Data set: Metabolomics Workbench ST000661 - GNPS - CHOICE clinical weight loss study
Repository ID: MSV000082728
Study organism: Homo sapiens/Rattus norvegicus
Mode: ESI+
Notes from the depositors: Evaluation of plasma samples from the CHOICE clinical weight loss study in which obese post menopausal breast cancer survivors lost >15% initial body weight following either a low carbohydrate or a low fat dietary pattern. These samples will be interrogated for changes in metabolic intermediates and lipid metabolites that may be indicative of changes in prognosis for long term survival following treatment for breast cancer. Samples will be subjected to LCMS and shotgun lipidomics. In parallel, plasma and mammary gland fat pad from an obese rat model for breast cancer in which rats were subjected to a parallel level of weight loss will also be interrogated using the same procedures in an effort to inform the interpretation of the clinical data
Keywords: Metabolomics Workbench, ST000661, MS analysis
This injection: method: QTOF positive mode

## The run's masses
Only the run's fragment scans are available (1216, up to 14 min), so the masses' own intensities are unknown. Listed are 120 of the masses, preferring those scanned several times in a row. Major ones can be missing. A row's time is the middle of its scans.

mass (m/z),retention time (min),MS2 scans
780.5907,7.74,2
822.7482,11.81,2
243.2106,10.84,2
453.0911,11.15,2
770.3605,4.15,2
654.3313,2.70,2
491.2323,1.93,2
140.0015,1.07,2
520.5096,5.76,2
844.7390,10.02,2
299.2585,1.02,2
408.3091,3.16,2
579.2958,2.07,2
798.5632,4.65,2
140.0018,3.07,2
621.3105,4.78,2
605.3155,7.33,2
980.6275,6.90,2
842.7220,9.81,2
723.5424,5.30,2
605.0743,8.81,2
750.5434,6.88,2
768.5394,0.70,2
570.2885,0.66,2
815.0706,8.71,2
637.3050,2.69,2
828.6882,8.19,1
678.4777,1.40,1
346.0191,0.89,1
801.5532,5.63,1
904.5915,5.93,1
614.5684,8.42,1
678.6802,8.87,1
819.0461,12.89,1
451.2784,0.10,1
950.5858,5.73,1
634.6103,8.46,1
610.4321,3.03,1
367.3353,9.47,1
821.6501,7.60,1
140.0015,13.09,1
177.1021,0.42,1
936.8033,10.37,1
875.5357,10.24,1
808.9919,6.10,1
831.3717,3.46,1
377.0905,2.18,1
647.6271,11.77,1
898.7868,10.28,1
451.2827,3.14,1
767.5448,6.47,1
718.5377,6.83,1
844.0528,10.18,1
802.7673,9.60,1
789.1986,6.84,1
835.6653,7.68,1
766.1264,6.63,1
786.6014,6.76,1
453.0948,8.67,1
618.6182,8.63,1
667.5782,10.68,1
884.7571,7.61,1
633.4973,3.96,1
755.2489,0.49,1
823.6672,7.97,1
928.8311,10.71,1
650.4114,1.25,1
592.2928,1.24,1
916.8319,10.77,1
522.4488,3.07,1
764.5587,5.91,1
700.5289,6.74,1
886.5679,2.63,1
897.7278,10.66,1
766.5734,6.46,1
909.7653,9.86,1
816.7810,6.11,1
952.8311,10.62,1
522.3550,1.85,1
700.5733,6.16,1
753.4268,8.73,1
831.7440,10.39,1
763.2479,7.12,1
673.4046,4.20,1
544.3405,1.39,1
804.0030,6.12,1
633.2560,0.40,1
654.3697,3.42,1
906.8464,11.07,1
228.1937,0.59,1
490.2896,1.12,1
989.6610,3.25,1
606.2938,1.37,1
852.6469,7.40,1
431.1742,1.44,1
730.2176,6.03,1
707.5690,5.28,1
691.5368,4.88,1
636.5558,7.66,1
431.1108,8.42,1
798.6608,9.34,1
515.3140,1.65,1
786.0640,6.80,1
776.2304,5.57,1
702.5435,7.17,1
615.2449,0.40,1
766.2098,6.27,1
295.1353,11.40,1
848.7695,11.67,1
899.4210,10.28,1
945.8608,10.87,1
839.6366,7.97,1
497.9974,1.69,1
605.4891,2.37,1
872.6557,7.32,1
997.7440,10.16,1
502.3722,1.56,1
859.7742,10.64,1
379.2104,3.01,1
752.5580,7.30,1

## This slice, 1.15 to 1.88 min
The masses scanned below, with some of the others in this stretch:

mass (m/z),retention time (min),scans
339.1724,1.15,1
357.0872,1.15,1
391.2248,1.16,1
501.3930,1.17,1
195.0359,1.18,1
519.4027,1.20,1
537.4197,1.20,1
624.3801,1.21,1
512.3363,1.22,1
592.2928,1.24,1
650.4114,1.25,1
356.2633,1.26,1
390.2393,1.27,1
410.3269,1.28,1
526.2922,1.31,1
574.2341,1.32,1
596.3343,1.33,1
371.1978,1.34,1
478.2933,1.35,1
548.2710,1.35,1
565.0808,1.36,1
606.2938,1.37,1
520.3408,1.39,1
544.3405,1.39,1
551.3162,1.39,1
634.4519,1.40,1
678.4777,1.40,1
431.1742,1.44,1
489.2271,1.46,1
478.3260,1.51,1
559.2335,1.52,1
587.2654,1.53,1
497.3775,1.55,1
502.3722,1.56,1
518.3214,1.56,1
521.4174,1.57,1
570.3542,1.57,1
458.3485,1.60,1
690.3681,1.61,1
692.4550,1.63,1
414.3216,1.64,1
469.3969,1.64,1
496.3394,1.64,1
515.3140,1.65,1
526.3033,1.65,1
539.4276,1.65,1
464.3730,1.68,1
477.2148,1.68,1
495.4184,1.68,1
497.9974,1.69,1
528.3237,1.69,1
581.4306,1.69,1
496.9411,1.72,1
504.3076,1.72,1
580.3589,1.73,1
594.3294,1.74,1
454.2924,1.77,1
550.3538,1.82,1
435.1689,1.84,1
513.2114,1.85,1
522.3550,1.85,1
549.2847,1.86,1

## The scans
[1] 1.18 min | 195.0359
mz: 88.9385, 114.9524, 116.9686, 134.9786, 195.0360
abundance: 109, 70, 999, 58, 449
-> Likely inorganic or metal-containing ion.

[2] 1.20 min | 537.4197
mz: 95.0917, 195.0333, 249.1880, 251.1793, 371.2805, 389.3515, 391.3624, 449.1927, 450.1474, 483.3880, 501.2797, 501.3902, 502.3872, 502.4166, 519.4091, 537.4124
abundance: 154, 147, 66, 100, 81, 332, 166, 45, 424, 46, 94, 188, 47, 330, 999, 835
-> Losses from the precursor: H2O to 519.4091, C6H10O4 to 391.3624.

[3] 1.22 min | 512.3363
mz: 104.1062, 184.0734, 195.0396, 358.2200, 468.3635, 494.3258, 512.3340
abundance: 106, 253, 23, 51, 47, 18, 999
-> C24H51NO8P+; most likely C24H50NO8P as [M+H]+. No structure assigned. This scan alone may not settle the call.
Peaks: m/z 184.0734 C5H15NO4P+ | m/z 494.3258 C24H49NO7P+ (loss of H2O) | m/z 512.3340 C24H51NO8P+ precursor

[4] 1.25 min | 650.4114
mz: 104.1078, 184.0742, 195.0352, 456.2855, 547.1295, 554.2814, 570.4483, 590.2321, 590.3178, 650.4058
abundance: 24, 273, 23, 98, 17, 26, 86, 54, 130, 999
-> Losses from the precursor: HPO3 to 570.4483. Small ions: 104.1078 C5H14NO+.

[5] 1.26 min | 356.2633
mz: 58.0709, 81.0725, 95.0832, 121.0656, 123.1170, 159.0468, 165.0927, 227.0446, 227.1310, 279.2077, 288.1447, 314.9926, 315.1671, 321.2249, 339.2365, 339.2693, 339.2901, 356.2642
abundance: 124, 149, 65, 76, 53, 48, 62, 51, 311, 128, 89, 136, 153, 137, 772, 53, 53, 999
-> Losses from the precursor: NH3 to 339.2365. Small ions: 123.1170 C9H15+, 121.0656 C8H9O+.

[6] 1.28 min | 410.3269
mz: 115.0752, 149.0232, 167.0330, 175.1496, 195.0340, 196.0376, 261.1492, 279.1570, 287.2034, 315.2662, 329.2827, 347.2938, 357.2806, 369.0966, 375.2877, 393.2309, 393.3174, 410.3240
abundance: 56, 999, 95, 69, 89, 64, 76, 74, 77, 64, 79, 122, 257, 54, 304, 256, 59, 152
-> Tentatively ChenoDeoxyCholic acid, CC(CCC(=O)O)C1CCC2C3C(O)CC4CC(O)CCC4(C)C3CCC12C or a related isomer (C24H40O4, [M+NH4]+).
Peaks: m/z 115.0752 C6H11O2+ | m/z 149.0232 C8H5O3+ | m/z 347.2938 C23H39O2+ (loss of CH5NO2) | m/z 357.2806 C24H37O2+ (loss of 2 H2O + NH3) | m/z 410.3240 C24H44NO4+ precursor
Ranked candidates for C24H40O4 [M+NH4]+: ChenoDeoxyCholic acid, CC(CCC(=O)O)C1CCC2C3C(O)CC4CC(O)CCC4(C)C3CCC12C (5%) | CC(CCC(=O)O)C1CCC2C3CCC4CCC(O)C(O)C4(C)C3CCC12C (4%) | Hyodeoxycholic acid, CC(CCC(=O)O)C1CCC2C3CC(O)C4CC(O)CCC4(C)C3CCC12C (3%) | other (88%)

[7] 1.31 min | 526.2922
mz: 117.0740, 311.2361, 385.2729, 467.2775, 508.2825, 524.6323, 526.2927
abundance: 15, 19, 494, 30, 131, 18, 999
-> Lipid: LPE 22:6 (C27H44NO7P, [M+H]+). The chain is known only by its carbons and double bonds.
Peaks: m/z 508.2825 C27H43NO6P+ (loss of H2O) | m/z 526.2927 C27H45NO7P+ precursor

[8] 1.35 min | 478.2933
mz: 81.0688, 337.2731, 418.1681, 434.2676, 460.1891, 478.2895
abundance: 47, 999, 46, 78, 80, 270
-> Level 3: LPE 18:2 | C23H44NO7P | [M+H]+.
Peaks: m/z 337.2731 C21H37O3+ (loss of C2H8NO4P) | m/z 434.2676 C21H41NO6P+ (loss of C2H4O) | m/z 478.2895 C23H45NO7P+ precursor

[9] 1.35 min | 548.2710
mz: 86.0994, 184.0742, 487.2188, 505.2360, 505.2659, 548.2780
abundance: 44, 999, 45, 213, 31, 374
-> Best ion formula, uncertain: C27H44NNaO7P+. This ion alone may not settle the call.
Peaks: m/z 505.2360 C25H39NaO7P+ (loss of C2H5N) | m/z 548.2780 C27H44NNaO7P+ precursor

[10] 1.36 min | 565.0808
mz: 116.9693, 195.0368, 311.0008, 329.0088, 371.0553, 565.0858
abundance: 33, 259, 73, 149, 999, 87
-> Candidate ion formulas, none certain: C16H27N2O16P2+ 0.09.

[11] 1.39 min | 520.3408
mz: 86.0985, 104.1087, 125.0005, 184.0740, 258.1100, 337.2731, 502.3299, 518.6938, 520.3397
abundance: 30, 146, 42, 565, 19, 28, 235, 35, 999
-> Level 3: LPC 18:2 | C26H50NO7P | [M+H]+.
Peaks: m/z 125.0005 C2H6O4P+ | m/z 184.0740 C5H15NO4P+ | m/z 337.2731 C21H37O3+ (loss of C5H14NO4P) | m/z 502.3299 C26H49NO6P+ (loss of H2O) | m/z 520.3397 C26H51NO7P+ precursor

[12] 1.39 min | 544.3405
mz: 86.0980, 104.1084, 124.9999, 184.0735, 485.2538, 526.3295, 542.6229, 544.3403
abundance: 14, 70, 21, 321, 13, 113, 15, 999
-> Fragments are those of a lysophosphatidylcholine. Mass fits LPC 20:4, C28H50NO7P, as [M+H]+. Double-bond position and branching are not determined.
Peaks: m/z 124.9999 C2H6O4P+ | m/z 184.0735 C5H15NO4P+ | m/z 526.3295 C28H49NO6P+ (loss of H2O) | m/z 544.3403 C28H51NO7P+ precursor

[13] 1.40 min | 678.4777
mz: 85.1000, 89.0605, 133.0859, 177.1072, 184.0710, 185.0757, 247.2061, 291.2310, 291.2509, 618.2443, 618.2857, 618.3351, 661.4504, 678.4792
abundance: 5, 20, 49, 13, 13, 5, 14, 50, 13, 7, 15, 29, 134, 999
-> C35H68NO11+; most likely C35H64O11 as [M+NH4]+. No structure assigned.
Peaks: m/z 89.0605 C4H9O2+ | m/z 133.0859 C6H13O3+ | m/z 247.2061 C17H27O+ | m/z 291.2310 C19H31O2+ | m/z 661.4504 C35H65O11+ (loss of NH3) | m/z 678.4792 C35H68NO11+ precursor
Ranked candidates for C35H64O11 [M+NH4]+: CCCCCCCCCc1ccc(OCCOCCOCCOCCOCCOCCOCCOCCOCCOCCO)cc1 (49%) | CCCCCCCCCc1ccccc1OCCOCCOCCOCCOCCOCCOCCOCCOCCOCCO (9%) | CCC(C)CCC(CC)c1ccc(OCCOCCOCCOCCOCCOCCOCCOCCOCCOCCO)cc1 (4%) | CC(C)C(C)CC(C)(C)c1ccc(OCCOCCOCCOCCOCCOCCOCCOCCOCCOCCO)cc1 (4%) | other (34%)

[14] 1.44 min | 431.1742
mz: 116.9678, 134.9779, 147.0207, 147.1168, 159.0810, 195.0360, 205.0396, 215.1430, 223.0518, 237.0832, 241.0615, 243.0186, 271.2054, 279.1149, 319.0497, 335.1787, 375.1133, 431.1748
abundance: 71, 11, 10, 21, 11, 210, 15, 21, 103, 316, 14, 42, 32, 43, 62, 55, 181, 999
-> Losses from the precursor: C4H8 to 375.1133. Candidate ion formulas, none certain: C21H27N4O4S+ 0.55. If right, neutral C21H26N4O4S, [M+H]+. Under C21H27N4O4S+: assigned ions: 375.1133 C17H19N4O4S+, 335.1787 C18H27N2O2S+, 319.0497 C13H11N4O4S+, 279.1149 C17H15N2O2+, 271.2054 C19H27O+, 243.0186 C7H7N4O4S+, 241.0615 C13H9N2O3+, 223.0518 C13H7N2O2+, 215.1430 C15H19O+, 147.1168 C11H15+.

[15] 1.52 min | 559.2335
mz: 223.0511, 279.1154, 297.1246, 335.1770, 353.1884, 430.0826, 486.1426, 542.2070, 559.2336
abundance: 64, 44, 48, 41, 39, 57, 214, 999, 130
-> Losses from the precursor: NH3 to 542.2070.

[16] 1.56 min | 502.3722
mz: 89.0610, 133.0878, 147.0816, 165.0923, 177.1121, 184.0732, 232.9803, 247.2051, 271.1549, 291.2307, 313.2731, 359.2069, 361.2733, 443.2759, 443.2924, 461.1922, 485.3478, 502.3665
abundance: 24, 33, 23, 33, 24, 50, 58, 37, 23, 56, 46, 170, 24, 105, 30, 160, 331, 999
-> Losses from the precursor: NH3 to 485.3478. Small ions: 165.0923 C10H13O2+.

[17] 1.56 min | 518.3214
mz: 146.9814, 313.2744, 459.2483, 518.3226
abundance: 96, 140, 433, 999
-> Tentatively the lipid LPC 16:0 (C24H50NO7P, [M+Na]+).
Peaks: m/z 146.9814 C2H5NaO4P+ | m/z 313.2744 C19H37O3+ | m/z 459.2483 C21H41NaO7P+ (loss of C3H9N) | m/z 518.3226 C24H50NNaO7P+ precursor

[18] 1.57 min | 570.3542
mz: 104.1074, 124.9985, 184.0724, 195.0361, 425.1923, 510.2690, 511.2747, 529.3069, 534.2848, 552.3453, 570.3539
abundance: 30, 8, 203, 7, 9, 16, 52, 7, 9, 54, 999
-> lysophosphatidylcholine; LPC 22:5; C30H52NO7P; [M+H]+.
Peaks: m/z 104.1074 C5H14NO+ | m/z 552.3453 C30H51NO6P+ (loss of H2O) | m/z 570.3539 C30H53NO7P+ precursor

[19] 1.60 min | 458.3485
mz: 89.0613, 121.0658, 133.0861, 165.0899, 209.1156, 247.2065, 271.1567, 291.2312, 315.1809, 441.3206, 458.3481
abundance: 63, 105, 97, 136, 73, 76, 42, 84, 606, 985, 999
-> C25H48NO6+; most likely C25H44O6 as [M+NH4]+. No structure assigned.
Peaks: m/z 121.0658 C8H9O+ | m/z 247.2065 C17H27O+ | m/z 315.1809 C16H27O6+ (loss of C9H21N) | m/z 441.3206 C25H45O6+ (loss of NH3) | m/z 458.3481 C25H48NO6+ precursor
Ranked candidates for C25H44O6 [M+NH4]+: CCCCCCC(C)(C)c1ccc(OCCOCCOCCOCCOCCO)cc1 (50%) | CCCCCCCCCc1ccc(OCCOCCOCCOCCOCCO)cc1 (6%) | CCC(C)CCC(CC)c1ccc(OCCOCCOCCOCCOCCO)cc1 (4%) | CCCCCC(C)(CC)c1ccc(OCCOCCOCCOCCOCCO)cc1 (4%) | other (36%)

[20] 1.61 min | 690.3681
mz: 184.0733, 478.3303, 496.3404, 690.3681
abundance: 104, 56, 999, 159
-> Candidate ion formulas, none certain: C33H56NO14+ 0.34.

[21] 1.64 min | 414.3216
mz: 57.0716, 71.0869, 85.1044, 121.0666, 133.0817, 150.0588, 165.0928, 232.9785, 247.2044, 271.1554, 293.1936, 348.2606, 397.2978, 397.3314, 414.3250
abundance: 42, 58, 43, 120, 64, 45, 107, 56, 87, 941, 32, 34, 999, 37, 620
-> C23H44NO5+; most likely C23H40O5 as [M+NH4]+. No structure assigned. This scan alone may not settle the call.
Peaks: m/z 271.1554 C14H23O5+ (loss of C9H21N) | m/z 397.2978 C23H41O5+ (loss of NH3) | m/z 414.3250 C23H44NO5+ precursor
Ranked candidates for C23H40O5 [M+NH4]+: CCCCCCC(C)(C)c1ccc(OCCOCCOCCOCCO)cc1 (37%) | nonoxynol 4, CCCCCCCCCc1ccc(OCCOCCOCCOCCO)cc1 (9%) | other (54%)

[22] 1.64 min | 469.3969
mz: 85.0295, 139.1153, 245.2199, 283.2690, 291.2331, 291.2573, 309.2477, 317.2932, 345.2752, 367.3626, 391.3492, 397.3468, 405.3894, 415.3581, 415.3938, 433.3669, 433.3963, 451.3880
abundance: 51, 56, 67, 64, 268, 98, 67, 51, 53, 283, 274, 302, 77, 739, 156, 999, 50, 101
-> Losses from the precursor: H2O to 451.3880. Small ions: 85.0295 C4H5O2+.

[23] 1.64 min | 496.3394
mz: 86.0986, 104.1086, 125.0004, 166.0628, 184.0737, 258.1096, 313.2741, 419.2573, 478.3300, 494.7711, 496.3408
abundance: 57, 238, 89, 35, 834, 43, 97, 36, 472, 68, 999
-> Comes out with scan 17, and together they fit one molecule, C24H50NO7P, as [M+Na]+ there and [M+H]+ here. LPC 16:0, C24H50NO7P, [M+H]+; lysophosphatidylcholine by its class-specific fragments. Branching and the place of the chain on the backbone are not determined.
Peaks: m/z 125.0004 C2H6O4P+ | m/z 166.0628 C5H13NO3P+ | m/z 184.0737 C5H15NO4P+ | m/z 258.1096 C8H21NO6P+ | m/z 313.2741 C19H37O3+ (loss of C5H14NO4P) | m/z 419.2573 C21H40O6P+ | m/z 478.3300 C24H49NO6P+ (loss of H2O) | m/z 496.3408 C24H51NO7P+ precursor

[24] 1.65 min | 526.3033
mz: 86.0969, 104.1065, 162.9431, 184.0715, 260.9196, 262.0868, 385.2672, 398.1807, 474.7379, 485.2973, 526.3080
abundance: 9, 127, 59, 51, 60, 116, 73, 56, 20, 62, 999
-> Small ions: 104.1065 C5H14NO+, 86.0969 C5H12N+. Commonly read as 104.1065 (choline), though other structures fit.

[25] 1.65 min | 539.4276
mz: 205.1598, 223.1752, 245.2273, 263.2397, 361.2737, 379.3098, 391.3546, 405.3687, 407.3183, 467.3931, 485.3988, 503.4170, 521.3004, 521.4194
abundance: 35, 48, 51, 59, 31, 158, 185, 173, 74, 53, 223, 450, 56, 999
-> Best ion formula, uncertain: C32H59O6+. This scan alone may not settle the call.
Peaks: m/z 245.2273 C18H29+ | m/z 407.3183 C25H43O4+ (loss of C7H16O2) | m/z 485.3988 C32H53O3+ (loss of 3 H2O) | m/z 521.4194 C32H57O5+ (loss of H2O)
Ranked candidates for C32H58O6 [M+H]+: 13,20-dioxodotriacontanedioic acid, O=C(O)CCCCCCCCCCCC(=O)CCCCCCC(=O)CCCCCCCCCCCC(=O)O (10%) | other (90%)

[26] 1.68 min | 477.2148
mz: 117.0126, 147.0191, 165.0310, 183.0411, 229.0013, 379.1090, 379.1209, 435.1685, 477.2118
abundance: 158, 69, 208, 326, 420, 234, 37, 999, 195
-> Best ion formula, uncertain: C22H39O7P2+.
Peaks: m/z 165.0310 C5H10O4P+ | m/z 379.1090 C15H25O7P2+ (loss of C7H14) | m/z 435.1685 C19H33O7P2+ (loss of C3H6)

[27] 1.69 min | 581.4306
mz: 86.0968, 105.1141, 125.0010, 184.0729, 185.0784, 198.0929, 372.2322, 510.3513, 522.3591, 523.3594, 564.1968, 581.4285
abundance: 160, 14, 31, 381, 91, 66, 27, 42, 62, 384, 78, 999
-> Best ion formula, uncertain: C29H62N2O7P+. This scan alone may not settle the call.
Peaks: m/z 86.0968 C5H12N+ | m/z 125.0010 C2H6O4P+ | m/z 184.0729 C5H15NO4P+ | m/z 198.0929 C13H12NO+ | m/z 522.3591 C26H53NO7P+ (loss of C3H9N) | m/z 581.4285 C29H62N2O7P+ precursor

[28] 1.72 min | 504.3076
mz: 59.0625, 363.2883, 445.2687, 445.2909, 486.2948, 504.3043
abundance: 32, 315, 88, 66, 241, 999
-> Lipid: LPE 20:3 (C25H46NO7P, [M+H]+).
Peaks: m/z 363.2883 C23H39O3+ (loss of C2H8NO4P) | m/z 504.3043 C25H47NO7P+ precursor

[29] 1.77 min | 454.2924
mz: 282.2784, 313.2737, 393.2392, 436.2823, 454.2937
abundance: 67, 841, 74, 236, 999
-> Level 3: LPE 16:0 | C21H44NO7P | [M+H]+. The spectrum gives chain length, not branching or attachment site.
Peaks: m/z 282.2784 C18H36NO+ (loss of C3H9O6P) | m/z 313.2737 C19H37O3+ (loss of C2H8NO4P) | m/z 393.2392 C19H38O6P+ (loss of C2H7NO) | m/z 436.2823 C21H43NO6P+ (loss of H2O) | m/z 454.2937 C21H45NO7P+ precursor

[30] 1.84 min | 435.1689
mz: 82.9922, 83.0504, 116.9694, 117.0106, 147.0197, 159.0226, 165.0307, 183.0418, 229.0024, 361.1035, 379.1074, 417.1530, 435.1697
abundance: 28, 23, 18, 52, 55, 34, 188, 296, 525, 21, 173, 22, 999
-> C19H33O7P2+; most likely C19H32O7P2 as [M+H]+. No structure assigned.
Peaks: m/z 165.0307 C5H10O4P+ | m/z 229.0024 C5H11O6P2+ | m/z 379.1074 C15H25O7P2+ (loss of C4H8) | m/z 435.1697 C19H33O7P2+ precursor
Ranked candidates for C19H32O7P2 [M+H]+: CC(C)(C)c1ccc(OP2OCC(CO)(COP(O)O)CO2)c(C(C)(C)C)c1 (in silico) (20%) | other (80%)

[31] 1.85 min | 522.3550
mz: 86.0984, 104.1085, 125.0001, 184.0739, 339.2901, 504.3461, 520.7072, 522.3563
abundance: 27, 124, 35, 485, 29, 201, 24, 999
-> lysophosphatidylcholine; LPC 18:1; C26H52NO7P; [M+H]+. The chain is known only by its carbons and double bonds.
Peaks: m/z 125.0001 C2H6O4P+ | m/z 184.0739 C5H15NO4P+ | m/z 339.2901 C21H39O3+ (loss of C5H14NO4P) | m/z 504.3461 C26H51NO6P+ (loss of H2O) | m/z 522.3563 C26H53NO7P+ precursor

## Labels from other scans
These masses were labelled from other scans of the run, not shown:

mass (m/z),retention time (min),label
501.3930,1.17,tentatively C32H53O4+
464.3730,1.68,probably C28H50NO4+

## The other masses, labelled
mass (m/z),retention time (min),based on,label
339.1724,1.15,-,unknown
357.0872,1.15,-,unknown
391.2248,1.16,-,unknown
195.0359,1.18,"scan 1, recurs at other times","probably an inorganic or metal-containing ion (perhaps background, or a peak's tail)"
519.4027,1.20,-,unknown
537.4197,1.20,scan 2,unknown
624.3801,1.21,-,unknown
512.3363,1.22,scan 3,probably C24H50NO8P [M+H]+
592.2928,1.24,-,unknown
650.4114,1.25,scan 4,unknown
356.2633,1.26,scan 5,unknown
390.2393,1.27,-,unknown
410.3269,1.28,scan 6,"tentatively ChenoDeoxyCholic acid or an isomer, C24H40O4 [M+NH4]+"
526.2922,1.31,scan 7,"LPE 22:6, C27H44NO7P [M+H]+"
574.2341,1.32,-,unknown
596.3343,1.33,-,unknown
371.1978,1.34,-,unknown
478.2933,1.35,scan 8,"LPE 18:2, C23H44NO7P [M+H]+"
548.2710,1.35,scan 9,tentatively C27H44NNaO7P+
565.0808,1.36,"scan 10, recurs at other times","unknown (perhaps background, or a peak's tail)"
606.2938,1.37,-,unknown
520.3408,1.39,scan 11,"LPC 18:2, C26H50NO7P [M+H]+"
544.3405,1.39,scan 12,"LPC 20:4, C28H50NO7P [M+H]+"
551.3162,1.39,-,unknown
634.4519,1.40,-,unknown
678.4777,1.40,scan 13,probably C35H64O11 [M+NH4]+
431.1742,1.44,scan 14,unknown
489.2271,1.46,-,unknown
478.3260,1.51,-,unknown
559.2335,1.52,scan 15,unknown
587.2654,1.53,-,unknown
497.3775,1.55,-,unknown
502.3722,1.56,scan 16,unknown
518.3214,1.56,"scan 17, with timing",probably [M+Na]+ of the molecule that gives 496.3394 (LPC 16:0)
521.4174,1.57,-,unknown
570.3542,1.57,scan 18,"LPC 22:5, C30H52NO7P [M+H]+"
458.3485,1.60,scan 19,probably C25H44O6 [M+NH4]+
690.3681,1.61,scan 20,unknown
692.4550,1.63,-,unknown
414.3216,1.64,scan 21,probably C23H40O5 [M+NH4]+
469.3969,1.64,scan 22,unknown
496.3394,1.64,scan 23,"LPC 16:0, C24H50NO7P [M+H]+"
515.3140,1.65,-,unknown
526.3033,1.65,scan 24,unknown
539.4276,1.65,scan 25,tentatively C32H59O6+
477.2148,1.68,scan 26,tentatively C22H39O7P2+
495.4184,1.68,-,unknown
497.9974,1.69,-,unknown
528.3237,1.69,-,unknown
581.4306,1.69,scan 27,tentatively C29H62N2O7P+
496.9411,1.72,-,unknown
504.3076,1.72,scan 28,"LPE 20:3, C25H46NO7P [M+H]+"
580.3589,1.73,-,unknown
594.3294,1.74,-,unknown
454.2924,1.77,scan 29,"LPE 16:0, C21H44NO7P [M+H]+"
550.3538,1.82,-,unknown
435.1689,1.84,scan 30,probably C19H32O7P2 [M+H]+
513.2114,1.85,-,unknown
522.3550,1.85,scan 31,"LPC 18:1, C26H52NO7P [M+H]+"
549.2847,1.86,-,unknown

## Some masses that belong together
- At 1.64 min, 2 masses probably come from one molecule, LPC 16:0 (C24H50NO7P): 496.3394 [M+H]+ and 518.3214 [M+Na]+.